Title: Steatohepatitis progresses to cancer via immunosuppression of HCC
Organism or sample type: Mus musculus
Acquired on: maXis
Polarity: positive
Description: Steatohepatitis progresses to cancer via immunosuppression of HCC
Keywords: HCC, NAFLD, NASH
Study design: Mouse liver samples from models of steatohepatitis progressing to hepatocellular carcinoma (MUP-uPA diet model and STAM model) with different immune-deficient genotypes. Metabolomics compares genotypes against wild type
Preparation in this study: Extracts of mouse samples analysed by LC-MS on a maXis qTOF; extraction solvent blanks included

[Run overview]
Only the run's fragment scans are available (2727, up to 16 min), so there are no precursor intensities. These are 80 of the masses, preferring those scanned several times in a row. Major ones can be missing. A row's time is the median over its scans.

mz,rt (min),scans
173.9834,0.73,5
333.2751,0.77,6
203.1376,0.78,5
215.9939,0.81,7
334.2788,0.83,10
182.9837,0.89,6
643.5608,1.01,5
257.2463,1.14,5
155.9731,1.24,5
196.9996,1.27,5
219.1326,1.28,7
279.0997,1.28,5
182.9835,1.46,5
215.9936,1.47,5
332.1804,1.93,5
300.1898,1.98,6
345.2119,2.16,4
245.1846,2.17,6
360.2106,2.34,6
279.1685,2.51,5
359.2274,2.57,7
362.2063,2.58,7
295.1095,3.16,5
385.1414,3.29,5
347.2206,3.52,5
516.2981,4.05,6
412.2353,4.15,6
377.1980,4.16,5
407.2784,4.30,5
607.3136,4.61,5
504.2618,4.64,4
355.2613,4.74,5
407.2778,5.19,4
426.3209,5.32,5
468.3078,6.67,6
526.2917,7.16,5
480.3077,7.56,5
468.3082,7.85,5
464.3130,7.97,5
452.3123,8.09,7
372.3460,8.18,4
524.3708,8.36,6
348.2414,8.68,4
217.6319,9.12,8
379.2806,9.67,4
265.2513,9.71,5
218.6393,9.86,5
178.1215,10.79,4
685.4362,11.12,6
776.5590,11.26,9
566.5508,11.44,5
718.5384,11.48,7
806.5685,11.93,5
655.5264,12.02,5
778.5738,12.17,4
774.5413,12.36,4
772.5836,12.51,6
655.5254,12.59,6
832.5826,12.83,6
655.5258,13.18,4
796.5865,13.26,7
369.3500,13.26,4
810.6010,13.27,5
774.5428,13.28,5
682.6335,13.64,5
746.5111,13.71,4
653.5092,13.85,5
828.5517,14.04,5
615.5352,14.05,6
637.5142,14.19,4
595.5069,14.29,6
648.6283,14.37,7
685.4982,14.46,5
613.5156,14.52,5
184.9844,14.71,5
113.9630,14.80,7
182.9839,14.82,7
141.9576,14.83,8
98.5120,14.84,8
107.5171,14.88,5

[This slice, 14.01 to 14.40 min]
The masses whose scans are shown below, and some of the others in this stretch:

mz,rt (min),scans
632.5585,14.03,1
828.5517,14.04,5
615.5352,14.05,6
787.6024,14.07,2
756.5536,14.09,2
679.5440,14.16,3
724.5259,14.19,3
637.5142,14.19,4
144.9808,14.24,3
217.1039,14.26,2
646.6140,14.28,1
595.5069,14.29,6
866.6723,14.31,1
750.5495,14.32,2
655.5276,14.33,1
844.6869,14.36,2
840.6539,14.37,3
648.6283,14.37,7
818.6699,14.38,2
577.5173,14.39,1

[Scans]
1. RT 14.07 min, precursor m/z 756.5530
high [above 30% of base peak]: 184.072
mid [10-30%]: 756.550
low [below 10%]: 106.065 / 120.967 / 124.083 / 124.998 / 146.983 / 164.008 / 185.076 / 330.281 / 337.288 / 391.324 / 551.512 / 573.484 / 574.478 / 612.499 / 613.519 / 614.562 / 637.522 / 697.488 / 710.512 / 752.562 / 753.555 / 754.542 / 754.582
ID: Ion formula C42H79NO8P+; adduct and structure open. Class: Glycerophospholipids.
Annotated peaks: 146.983: C4H4O4P+ | 184.072: C5H15NO4P+ | 756.550: C42H79NO8P+ precursor

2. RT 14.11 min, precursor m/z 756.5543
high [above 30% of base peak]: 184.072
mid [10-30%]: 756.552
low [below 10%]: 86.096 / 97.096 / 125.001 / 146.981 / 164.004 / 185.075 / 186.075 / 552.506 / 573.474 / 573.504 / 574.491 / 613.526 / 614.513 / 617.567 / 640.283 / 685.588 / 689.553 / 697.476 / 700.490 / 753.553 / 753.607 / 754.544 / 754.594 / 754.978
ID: Likely formula C42H78NO8P ([M+H]+, ion C42H79NO8P+). Class: Glycerophospholipids.
Annotated peaks: 184.072: C5H15NO4P+ | 756.552: C42H79NO8P+ precursor

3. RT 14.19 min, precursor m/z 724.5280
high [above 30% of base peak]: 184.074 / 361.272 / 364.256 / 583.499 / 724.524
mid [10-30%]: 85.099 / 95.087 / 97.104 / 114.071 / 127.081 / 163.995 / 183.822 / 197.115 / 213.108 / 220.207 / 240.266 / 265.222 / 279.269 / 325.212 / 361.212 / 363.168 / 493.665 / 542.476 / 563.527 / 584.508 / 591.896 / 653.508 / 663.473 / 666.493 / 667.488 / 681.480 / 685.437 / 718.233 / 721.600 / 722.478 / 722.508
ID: Best ion formula, uncertain: C41H75NO7P+. Class: Glycerophospholipids.
Annotated peaks: 85.099: C6H13+ | 197.115: C11H17O3+ | 240.266: C16H34N+ | 361.272: C23H37O3+ | 363.168: C20H28O4P+ | 663.473: C39H68O6P+ | 681.480: C39H70O7P+ | 724.524: C41H75NO7P+ precursor

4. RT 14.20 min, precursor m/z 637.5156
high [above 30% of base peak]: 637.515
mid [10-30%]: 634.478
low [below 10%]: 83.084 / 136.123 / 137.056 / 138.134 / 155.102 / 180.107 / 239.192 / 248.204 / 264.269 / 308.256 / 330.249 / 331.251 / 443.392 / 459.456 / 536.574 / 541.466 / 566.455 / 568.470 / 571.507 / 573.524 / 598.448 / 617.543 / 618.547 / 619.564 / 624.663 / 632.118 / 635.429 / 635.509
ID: Best ion formula, uncertain: C40H70NaO4+. This ion alone may not settle the call.

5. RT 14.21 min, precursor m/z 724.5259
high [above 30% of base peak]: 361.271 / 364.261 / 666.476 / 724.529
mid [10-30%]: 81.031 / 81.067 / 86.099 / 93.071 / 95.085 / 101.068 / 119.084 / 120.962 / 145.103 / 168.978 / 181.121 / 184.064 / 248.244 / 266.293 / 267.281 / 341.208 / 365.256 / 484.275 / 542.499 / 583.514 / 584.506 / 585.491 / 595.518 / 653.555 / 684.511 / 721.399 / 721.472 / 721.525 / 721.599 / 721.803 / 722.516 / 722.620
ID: Likely the lipid PE O-36:5 (C41H74NO7P, [M+H]+).

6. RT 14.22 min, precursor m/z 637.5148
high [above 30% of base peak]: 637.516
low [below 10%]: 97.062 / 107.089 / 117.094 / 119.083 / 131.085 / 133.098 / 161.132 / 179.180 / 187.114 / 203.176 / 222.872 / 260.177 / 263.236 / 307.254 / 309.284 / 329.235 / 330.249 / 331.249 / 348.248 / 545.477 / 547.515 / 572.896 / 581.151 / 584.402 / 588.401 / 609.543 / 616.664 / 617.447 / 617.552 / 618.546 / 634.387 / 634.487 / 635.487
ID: Best ion formula, uncertain: C40H70NaO4+. This ion alone may not settle the call.

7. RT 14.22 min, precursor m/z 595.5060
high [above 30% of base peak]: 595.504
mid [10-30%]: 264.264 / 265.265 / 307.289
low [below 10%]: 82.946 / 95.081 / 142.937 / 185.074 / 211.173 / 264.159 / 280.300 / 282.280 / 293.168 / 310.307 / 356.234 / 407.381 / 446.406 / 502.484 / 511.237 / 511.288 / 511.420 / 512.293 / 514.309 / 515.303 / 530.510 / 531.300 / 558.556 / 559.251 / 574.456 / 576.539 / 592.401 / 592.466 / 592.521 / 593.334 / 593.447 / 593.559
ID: Best ion formula, uncertain: C40H67O3+. This ion alone may not settle the call.

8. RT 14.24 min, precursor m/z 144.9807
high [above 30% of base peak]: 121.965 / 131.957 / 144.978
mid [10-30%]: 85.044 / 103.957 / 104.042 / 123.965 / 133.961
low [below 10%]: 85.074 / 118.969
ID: Reads as inorganic or metal-containing ion.

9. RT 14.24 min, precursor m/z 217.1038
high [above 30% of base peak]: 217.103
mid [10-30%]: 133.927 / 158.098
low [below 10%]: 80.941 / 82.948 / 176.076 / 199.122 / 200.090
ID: Reads as inorganic or metal-containing ion. This scan alone may not settle the call.

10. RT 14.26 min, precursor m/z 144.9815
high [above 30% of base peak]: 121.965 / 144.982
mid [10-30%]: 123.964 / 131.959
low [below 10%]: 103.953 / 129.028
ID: Reads as inorganic or metal-containing ion.

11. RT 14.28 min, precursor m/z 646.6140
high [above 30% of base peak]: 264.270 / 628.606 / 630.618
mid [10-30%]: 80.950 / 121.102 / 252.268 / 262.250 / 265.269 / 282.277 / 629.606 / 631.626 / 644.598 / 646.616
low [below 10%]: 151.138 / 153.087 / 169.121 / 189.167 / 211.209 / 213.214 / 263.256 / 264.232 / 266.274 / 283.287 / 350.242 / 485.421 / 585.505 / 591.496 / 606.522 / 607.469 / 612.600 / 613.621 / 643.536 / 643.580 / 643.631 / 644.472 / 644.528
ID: Lipid: Cer 18:1;O2/24:2 (C42H79NO3, [M+H]+).
Annotated peaks: 252.268: C17H34N+ | 262.250: C18H32N+ | 264.232: C17H30NO+ | 282.277: C18H36NO+ | 646.616: C42H80NO3+ precursor

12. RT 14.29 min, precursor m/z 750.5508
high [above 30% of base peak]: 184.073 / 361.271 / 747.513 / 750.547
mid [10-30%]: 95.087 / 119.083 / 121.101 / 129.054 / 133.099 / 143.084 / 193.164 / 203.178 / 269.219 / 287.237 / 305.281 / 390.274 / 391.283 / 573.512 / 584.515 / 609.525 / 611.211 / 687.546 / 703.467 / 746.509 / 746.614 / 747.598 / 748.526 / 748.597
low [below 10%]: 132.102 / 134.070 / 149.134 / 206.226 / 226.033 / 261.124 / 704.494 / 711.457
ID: Small ions: 132.102 C6H14NO2+, 121.101 C9H13+. Formula: undetermined. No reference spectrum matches.

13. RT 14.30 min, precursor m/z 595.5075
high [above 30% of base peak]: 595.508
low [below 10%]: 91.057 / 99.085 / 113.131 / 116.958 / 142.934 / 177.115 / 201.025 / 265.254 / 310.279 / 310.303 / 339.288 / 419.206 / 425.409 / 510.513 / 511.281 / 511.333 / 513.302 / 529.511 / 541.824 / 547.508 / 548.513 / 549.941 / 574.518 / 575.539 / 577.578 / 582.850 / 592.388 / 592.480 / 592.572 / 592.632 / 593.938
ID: Best ion formula, uncertain: C40H67O3+. This ion alone may not settle the call.

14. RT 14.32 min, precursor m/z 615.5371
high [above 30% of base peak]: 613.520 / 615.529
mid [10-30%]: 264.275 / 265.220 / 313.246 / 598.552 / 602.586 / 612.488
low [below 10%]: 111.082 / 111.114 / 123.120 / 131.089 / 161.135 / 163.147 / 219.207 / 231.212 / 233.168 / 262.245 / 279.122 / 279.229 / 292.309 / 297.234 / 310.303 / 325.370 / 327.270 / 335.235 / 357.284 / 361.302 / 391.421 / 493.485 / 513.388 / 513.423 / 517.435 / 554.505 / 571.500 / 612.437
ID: Best ion formula, uncertain: C40H71O4+. This scan alone may not settle the call.

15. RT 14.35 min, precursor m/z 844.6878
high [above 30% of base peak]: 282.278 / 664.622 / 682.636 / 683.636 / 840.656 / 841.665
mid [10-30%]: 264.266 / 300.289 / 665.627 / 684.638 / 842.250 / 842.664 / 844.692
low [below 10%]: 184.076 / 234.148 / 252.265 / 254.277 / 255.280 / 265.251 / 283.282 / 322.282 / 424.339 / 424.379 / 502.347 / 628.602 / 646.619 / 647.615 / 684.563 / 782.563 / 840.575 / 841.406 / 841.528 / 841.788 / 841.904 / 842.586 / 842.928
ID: Ion formula C48H94NO10+; adduct and structure open.
Annotated peaks: 264.266: C18H34N+ | 265.251: C18H33O+ | 282.278: C18H36NO+ | 300.289: C18H38NO2+ | 424.379: C26H50NO3+ | 647.615: C46H79O+ | 664.622: C42H82NO4+ | 682.636: C42H84NO5+ | 683.636: C46H83O3+ | 844.692: C48H94NO10+ precursor

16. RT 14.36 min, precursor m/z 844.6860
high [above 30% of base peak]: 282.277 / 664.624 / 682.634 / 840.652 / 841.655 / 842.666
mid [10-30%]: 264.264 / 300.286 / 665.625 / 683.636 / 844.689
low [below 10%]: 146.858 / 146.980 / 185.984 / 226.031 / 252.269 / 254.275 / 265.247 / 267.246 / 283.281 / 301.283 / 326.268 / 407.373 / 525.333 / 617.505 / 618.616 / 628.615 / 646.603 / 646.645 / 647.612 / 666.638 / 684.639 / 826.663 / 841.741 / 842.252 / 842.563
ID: Ion formula C48H94NO10+; adduct and structure open.

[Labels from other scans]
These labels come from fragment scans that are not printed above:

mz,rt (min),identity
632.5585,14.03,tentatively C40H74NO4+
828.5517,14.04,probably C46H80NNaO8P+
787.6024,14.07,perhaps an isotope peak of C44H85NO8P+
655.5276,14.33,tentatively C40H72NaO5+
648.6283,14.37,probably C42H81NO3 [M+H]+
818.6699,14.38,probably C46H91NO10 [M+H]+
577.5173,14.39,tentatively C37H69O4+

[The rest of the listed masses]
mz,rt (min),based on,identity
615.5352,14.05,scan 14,tentatively C40H71O4+
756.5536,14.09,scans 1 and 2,probably C42H78NO8P [M+H]+
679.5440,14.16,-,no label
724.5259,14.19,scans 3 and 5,"likely PE O-36:5, C41H74NO7P [M+H]+"
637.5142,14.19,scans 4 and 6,tentatively C40H70NaO4+
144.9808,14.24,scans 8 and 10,probably an inorganic or metal-containing ion
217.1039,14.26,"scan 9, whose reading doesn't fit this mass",no label
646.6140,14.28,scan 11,"Cer 18:1;O2/24:2, C42H79NO3 [M+H]+"
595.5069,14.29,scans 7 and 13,tentatively C40H67O3+
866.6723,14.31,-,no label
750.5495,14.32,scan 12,no label
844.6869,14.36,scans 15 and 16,C48H94NO10+
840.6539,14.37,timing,probably [M+Na]+ of the molecule that gives 818.6699 (C46H91NO10)

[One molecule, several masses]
- At 14.38 min, 2 masses probably come from one molecule, C46H91NO10: 818.6699 [M+H]+ and 840.6539 [M+Na]+.